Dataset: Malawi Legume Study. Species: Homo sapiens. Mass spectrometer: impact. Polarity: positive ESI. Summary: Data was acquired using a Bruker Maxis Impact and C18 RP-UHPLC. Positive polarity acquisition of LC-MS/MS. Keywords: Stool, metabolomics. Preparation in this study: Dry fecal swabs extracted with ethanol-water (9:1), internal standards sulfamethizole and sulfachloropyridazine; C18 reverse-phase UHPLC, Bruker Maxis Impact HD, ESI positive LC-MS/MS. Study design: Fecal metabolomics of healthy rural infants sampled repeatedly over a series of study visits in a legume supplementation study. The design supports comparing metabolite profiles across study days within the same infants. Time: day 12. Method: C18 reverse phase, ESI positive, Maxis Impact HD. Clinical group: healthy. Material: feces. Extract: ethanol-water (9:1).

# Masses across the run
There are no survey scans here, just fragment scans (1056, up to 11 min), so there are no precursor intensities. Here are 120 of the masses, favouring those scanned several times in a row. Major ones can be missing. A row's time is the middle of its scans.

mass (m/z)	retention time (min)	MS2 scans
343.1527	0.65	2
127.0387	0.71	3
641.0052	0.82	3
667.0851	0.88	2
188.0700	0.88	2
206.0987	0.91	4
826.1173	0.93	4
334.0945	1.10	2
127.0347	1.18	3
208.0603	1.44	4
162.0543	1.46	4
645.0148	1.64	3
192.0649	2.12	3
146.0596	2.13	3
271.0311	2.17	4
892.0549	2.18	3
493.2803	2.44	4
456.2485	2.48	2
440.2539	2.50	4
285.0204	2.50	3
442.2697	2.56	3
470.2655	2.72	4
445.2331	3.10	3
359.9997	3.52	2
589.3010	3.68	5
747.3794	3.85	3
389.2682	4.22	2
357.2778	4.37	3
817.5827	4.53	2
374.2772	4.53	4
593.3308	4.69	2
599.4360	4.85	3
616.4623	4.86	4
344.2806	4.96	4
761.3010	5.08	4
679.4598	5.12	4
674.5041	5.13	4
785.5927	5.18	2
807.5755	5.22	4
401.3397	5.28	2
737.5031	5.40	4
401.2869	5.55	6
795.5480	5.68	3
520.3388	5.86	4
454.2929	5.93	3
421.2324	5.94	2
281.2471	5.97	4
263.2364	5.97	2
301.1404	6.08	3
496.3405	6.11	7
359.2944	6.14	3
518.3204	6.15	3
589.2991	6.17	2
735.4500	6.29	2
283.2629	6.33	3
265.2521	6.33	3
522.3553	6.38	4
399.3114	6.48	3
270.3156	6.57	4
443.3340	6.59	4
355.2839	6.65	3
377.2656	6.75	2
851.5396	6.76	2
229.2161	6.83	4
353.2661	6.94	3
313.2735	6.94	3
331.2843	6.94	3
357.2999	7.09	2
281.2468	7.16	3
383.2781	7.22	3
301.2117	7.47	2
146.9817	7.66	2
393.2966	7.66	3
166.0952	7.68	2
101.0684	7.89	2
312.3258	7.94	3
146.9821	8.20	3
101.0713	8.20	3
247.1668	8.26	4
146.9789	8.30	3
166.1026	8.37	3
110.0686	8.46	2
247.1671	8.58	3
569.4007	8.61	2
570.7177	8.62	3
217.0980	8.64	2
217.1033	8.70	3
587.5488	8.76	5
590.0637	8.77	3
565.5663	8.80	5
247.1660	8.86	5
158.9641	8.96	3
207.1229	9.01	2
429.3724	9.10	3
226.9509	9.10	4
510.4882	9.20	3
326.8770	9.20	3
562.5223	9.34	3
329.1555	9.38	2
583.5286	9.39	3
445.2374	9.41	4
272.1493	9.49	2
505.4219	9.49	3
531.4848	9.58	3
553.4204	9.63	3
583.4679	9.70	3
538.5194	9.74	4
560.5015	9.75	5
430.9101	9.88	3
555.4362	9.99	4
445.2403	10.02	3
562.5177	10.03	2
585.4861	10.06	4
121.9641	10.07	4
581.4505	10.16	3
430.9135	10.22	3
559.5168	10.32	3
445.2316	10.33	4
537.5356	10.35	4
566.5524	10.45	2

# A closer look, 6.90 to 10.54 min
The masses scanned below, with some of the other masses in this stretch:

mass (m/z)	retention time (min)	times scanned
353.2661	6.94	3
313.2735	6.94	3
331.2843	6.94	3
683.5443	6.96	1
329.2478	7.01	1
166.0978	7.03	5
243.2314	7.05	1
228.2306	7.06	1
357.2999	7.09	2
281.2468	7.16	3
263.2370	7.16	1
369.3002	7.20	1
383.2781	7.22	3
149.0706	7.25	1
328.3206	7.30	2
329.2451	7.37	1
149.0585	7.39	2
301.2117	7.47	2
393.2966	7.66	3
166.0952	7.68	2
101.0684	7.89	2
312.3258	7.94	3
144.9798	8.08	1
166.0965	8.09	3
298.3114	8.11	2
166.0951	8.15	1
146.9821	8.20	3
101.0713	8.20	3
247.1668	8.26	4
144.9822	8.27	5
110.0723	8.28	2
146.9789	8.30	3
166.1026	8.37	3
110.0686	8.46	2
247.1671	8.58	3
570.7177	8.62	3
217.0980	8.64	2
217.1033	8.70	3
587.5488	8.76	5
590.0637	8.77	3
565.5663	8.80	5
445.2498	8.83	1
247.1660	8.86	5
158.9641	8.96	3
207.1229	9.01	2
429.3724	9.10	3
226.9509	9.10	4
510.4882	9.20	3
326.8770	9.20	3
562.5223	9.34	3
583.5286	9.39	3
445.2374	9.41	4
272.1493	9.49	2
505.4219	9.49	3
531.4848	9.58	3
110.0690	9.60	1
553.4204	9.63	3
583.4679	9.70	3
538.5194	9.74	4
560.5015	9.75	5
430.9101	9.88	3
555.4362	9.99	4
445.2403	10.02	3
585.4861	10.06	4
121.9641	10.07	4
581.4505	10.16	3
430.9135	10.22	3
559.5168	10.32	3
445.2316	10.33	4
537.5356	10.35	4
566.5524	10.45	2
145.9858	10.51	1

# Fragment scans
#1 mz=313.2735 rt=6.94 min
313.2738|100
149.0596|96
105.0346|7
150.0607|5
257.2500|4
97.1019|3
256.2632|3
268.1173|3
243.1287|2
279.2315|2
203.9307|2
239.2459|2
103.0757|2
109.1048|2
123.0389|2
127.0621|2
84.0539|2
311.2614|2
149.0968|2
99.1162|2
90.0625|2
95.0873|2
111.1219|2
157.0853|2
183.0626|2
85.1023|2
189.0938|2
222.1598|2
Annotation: Ion formula probably C19H37O3+. A better scan would help confirm this.

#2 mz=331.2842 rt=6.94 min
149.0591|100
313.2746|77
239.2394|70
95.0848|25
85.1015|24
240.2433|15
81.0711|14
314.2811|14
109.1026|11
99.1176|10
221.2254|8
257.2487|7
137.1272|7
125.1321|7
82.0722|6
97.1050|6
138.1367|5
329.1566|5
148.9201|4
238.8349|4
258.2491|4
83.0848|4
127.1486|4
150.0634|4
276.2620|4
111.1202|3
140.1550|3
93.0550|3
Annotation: Composition C19H39O4+; not identified further.

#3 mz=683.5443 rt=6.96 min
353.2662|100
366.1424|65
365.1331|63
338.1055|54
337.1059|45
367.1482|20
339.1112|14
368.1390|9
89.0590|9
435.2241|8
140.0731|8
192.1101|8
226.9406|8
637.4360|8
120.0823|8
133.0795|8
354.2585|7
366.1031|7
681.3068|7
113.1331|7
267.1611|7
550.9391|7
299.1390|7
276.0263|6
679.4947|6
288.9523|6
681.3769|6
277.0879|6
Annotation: Composition C38H76NaO8+; not identified further. A better scan would help confirm this.

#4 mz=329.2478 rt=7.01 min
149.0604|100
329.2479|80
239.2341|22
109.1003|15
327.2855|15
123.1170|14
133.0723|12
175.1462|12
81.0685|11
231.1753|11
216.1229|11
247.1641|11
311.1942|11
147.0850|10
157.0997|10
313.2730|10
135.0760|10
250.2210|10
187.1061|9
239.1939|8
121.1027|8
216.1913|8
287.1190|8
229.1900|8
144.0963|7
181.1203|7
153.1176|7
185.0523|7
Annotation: Ion formula probably C22H33O2+.
Ranked candidates for C22H32O2 [M+H]+:
  Promestriene, CCCOc1ccc2c(c1)CCC1C2CCC2(C)C(OC)CCC12: 25%
  CCC(C)CCc1cc(O)c2c(c1)OC(C)(CCC=C(C)C)C=C2: 10%
  none of these: 65%
Peaks:
  m/z 329.2479 C22H33O2+ precursor
  m/z 231.1753 C16H23O+ (C6H10O lost)
  m/z 149.0604 C9H9O2+ (C13H24 lost)
  m/z 123.1170 C9H15+
  m/z 109.1003 C8H13+

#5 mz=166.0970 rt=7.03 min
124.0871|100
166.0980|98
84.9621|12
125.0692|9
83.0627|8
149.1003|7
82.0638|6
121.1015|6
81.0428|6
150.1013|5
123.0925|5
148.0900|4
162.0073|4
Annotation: C8H12N3O+; most likely C8H11N3O as [M+H]+. No structure assigned. A better scan would help confirm this.
Peaks:
  m/z 166.0980 C8H12N3O+ precursor
  m/z 124.0871 C6H10N3+ (C2H2O lost)
  m/z 123.0925 C7H11N2+ (HNCO lost)

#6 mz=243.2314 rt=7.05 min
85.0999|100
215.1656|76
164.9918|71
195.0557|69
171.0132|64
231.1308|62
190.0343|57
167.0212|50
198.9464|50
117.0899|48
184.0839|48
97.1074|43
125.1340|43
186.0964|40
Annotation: Ion formula probably C15H31O2+.

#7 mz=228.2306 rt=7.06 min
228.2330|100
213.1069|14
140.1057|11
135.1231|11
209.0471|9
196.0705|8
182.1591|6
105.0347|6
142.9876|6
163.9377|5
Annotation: Ion formula probably C14H30NO+. A better scan would help confirm this.

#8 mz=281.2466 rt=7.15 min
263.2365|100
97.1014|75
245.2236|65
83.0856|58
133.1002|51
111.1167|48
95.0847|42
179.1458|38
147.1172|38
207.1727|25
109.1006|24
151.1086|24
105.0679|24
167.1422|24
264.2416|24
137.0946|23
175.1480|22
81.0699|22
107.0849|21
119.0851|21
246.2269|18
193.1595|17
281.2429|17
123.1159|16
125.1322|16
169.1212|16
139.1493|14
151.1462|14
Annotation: C18H33O2+; most likely C18H32O2 as [M+H]+. No structure assigned. Likely class: Fatty Acyls.
Peaks:
  m/z 263.2365 C18H31O+ (H2O lost)
  m/z 193.1595 C13H21O+ (C5H12O lost)
  m/z 169.1212 C10H17O2+ (C8H16 lost)
  m/z 167.1422 C11H19O+ (C7H14O lost)
  m/z 147.1172 C11H15+
  m/z 139.1493 C10H19+ (C8H14O2 lost)
  m/z 133.1002 C10H13+
  m/z 125.1322 C9H17+ (C9H16O2 lost)
  m/z 123.1159 C9H15+ (C9H18O2 lost)
  m/z 119.0851 C9H11+
  m/z 111.1167 C8H15+ (C10H18O2 lost)
  m/z 109.1006 C8H13+ (C10H20O2 lost)
  m/z 107.0849 C8H11+ (C10H22O2 lost)
  m/z 97.1014 C7H13+ (C11H20O2 lost)
  m/z 95.0847 C7H11+ (C11H22O2 lost)
  m/z 83.0856 C6H11+ (C12H22O2 lost)
  m/z 81.0699 C6H9+

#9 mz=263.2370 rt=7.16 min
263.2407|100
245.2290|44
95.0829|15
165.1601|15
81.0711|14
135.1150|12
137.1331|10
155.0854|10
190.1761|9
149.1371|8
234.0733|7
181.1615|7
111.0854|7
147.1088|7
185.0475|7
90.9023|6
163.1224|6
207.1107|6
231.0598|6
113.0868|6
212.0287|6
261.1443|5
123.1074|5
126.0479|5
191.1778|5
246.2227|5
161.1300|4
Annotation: Appears at about the same time as scan 8, and together they fit one molecule, C18H32O2, as [M+H]+ there and [M+H-H2O]+ here. Without that clue: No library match. No formula scored well. By mass alone: 137.1331 C10H17+, 81.0711 C6H9+.

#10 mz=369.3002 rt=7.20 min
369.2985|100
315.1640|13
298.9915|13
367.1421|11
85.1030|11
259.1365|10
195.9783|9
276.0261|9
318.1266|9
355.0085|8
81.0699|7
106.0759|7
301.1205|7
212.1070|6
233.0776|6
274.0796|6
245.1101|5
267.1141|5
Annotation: Ion formula probably C22H41O4+. A better scan would help confirm this.

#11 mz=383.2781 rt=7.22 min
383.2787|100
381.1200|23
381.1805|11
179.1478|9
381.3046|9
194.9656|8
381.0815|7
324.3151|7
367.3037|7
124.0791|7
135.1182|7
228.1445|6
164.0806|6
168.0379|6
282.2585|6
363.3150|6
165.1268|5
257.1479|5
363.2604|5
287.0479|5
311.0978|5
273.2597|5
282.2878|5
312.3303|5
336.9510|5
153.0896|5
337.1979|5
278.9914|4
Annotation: Ion formula probably C22H39O5+. A better scan would help confirm this.

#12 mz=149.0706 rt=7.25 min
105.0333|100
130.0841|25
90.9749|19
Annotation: C8H9N2O+; most likely C8H8N2O as [M+H]+. No structure assigned.
Ranked candidates for C8H8N2O [M+H]+:
  2-hydrazinylidene-1-phenylethanone, NN=CC(=O)c1ccccc1: 11%
  none of these: 89%
Peaks:
  m/z 105.0333 C7H5O+ (CH4N2 lost)

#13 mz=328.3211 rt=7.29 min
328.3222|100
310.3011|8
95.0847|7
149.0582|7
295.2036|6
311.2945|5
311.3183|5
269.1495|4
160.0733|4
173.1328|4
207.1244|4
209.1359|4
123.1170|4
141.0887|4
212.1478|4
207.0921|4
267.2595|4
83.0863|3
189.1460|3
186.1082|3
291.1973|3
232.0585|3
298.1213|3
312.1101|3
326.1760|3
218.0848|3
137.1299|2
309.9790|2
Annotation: Ion formula probably C20H42NO2+.

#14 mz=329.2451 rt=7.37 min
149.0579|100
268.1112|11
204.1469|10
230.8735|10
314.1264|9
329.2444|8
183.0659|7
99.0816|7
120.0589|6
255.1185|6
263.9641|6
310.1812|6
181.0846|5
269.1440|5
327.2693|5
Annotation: Ion formula probably C22H33O2+. A better scan would help confirm this. Some main peaks are unassigned, so the spectrum may be mixed.

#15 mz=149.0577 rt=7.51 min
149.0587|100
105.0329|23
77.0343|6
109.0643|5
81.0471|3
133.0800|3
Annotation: C7H10NaO2+; most likely C7H10O2 as [M+Na]+. No structure assigned.

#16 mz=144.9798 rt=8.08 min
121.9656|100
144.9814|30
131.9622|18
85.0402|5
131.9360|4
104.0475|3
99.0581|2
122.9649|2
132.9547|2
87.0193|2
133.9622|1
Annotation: Likely inorganic or metal-containing ion.

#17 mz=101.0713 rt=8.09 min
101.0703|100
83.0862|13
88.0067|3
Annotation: Ion formula probably C4H9N2O+.

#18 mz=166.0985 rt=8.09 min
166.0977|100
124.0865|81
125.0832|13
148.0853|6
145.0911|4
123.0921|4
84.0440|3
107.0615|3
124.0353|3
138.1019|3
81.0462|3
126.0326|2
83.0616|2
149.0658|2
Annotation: C8H12N3O+; most likely C8H11N3O as [M+H]+. No structure assigned.
Ranked candidates for C8H11N3O [M+H]+:
  N-(2,4-diaminophenyl)acetamide, CC(=O)Nc1ccc(N)cc1N: 6%
  CC(=O)Nc1ccc(C)c(N)n1 (in silico): 5%
  CC(=O)Nc1nc(N)ccc1C (in silico): 4%
  CC(=O)Nc1cc(C)cc(N)n1 (in silico): 4%
  none of these: 81%
Peaks:
  m/z 166.0977 C8H12N3O+ precursor
  m/z 124.0865 C6H10N3+ (C2H2O lost)
  m/z 123.0921 C7H11N2+ (HNCO lost)

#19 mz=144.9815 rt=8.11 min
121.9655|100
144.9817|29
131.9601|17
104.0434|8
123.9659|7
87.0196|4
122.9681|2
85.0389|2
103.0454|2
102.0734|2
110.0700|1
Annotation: Ion formula probably C2H7ClO3P+. A better scan would help confirm this. Some main peaks are unassigned, so the spectrum may be mixed.

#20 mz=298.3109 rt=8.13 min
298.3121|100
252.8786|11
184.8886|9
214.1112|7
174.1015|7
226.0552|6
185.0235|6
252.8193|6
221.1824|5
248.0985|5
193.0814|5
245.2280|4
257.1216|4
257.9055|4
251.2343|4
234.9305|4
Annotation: Ion formula probably C19H40NO+.

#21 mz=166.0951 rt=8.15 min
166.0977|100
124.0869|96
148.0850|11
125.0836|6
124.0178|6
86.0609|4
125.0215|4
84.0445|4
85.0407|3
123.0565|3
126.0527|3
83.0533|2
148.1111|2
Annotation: C8H12N3O+; most likely C8H11N3O as [M+H]+. No structure assigned.
Ranked candidates for C8H11N3O [M+H]+:
  CC(=O)Nc1ccc(C)c(N)n1 (in silico): 8%
  CC(=O)Nc1cc(C)cc(N)n1 (in silico): 4%
  CC(=O)Nc1nc(N)ccc1C (in silico): 3%
  none of these: 85%
Peaks:
  m/z 166.0977 C8H12N3O+ precursor
  m/z 124.0869 C6H10N3+ (C2H2O lost)
  m/z 86.0609 C4H8NO+ (C4H4N2 lost)

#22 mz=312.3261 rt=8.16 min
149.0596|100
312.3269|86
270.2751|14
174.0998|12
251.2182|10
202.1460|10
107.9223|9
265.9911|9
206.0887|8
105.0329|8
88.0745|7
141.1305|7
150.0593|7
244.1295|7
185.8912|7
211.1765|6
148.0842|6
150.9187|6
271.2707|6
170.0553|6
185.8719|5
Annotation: Ion formula probably C20H42NO+. A better scan would help confirm this. Some main peaks are unassigned, so the spectrum may be mixed.

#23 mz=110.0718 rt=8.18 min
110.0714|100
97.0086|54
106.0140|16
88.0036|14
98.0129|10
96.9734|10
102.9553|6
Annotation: C5H8N3+; most likely C5H7N3 as [M+H]+. No structure assigned.

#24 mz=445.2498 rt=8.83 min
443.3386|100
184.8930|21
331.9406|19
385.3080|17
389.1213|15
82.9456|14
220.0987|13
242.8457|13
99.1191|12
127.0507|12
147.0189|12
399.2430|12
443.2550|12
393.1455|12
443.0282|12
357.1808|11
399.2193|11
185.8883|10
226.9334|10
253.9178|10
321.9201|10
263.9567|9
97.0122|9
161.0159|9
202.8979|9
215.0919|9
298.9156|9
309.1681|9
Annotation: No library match. No formula scored well. Precursor loses CH2O2 to 399.2430.

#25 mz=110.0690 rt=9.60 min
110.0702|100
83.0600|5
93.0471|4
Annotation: C5H8N3+; most likely C5H7N3 as [M+H]+. No structure assigned.
Ranked candidates for C5H7N3 [M+H]+:
  3,4-diaminopyridine, N=c1cc[nH]cc1N: 17%
  2,3-Diaminopyridine, Nc1cccnc1N: 6%
  none of these: 77%
Peaks:
  m/z 110.0702 C5H8N3+ precursor
  m/z 83.0600 C4H7N2+ (HCN lost)

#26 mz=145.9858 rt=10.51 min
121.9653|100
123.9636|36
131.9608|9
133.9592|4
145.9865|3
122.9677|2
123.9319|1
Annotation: Likely inorganic or metal-containing ion.

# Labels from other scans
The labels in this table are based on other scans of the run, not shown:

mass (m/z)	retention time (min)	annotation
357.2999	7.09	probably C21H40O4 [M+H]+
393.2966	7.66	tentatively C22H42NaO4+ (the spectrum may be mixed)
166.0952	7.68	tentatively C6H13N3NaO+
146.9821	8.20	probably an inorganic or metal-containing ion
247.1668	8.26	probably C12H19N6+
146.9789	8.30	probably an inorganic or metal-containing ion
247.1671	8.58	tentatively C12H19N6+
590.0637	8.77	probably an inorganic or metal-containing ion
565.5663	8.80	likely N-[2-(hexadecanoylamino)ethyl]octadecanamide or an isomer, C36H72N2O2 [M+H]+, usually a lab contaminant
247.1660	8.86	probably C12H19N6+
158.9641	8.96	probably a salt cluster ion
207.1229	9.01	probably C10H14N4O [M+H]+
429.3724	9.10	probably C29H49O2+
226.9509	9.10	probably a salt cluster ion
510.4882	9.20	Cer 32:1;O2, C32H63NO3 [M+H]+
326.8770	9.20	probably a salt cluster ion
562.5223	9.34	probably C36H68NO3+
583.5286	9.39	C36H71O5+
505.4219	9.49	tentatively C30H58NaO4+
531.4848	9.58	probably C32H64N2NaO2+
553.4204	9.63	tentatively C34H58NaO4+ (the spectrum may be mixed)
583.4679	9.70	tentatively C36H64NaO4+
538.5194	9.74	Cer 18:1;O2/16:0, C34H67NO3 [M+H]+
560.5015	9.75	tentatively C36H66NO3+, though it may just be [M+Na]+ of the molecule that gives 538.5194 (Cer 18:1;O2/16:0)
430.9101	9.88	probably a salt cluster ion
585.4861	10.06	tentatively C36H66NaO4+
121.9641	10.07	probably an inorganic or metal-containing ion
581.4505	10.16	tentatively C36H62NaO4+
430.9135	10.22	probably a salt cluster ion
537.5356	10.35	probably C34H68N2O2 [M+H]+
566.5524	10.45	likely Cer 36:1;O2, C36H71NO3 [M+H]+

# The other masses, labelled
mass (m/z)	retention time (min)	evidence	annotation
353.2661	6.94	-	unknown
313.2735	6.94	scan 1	tentatively C19H37O3+
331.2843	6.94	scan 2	probably C19H39O4+
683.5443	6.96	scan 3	probably C38H76NaO8+
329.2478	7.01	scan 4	tentatively C22H33O2+
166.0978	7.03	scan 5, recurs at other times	probably C8H11N3O [M+H]+ (perhaps background, or a peak's tail)
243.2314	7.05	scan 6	tentatively C15H31O2+
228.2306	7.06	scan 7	tentatively C14H30NO+
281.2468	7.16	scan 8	probably C18H32O2 [M+H]+
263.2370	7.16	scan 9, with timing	probably [M+H-H2O]+ of the molecule that gives 281.2468 (C18H32O2)
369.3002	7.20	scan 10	tentatively C22H41O4+
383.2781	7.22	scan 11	tentatively C22H39O5+
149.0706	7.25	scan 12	probably C8H8N2O [M+H]+
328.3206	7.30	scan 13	tentatively C20H42NO2+
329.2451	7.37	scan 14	tentatively C22H33O2+ (the spectrum may be mixed)
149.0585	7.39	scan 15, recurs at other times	probably C7H10O2 [M+Na]+ (perhaps background, or a peak's tail)
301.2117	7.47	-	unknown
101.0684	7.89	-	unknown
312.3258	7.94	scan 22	tentatively C20H42NO+ (the spectrum may be mixed)
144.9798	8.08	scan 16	probably an inorganic or metal-containing ion
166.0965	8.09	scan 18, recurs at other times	probably C8H11N3O [M+H]+ (perhaps background, or a peak's tail)
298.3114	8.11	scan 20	tentatively C19H40NO+
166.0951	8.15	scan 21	probably C8H11N3O [M+H]+
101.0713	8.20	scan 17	tentatively C4H9N2O+
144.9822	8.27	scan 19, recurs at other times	tentatively C2H7ClO3P+ (the spectrum may be mixed) (perhaps background, or a peak's tail)
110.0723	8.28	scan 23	probably C5H7N3 [M+H]+
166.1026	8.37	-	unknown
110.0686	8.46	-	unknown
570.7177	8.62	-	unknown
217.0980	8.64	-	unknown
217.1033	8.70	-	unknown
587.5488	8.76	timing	probably [M+Na]+ of the molecule that gives 565.5663 (likely N-[2-(hexadecanoylamino)ethyl]octadecanamide or an isomer), usually a lab contaminant
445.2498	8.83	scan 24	unknown
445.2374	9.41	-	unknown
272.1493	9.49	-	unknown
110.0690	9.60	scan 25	probably C5H7N3 [M+H]+
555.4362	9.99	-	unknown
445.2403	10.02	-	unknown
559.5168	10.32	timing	probably [M+Na]+ of the molecule that gives 537.5356 (C34H68N2O2)
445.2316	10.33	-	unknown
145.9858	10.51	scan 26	probably an inorganic or metal-containing ion

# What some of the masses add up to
- At 7.16 min, 2 masses probably come from one molecule, C18H32O2: 281.2468 [M+H]+ and 263.2370 [M+H-H2O]+.
- At 8.80 min, 2 masses probably come from one molecule, likely N-[2-(hexadecanoylamino)ethyl]octadecanamide or an isomer (C36H72N2O2), usually a lab contaminant: 565.5663 [M+H]+ and 587.5488 [M+Na]+.
- At 10.35 min, 2 masses probably come from one molecule, C34H68N2O2: 537.5356 [M+H]+ and 559.5168 [M+Na]+.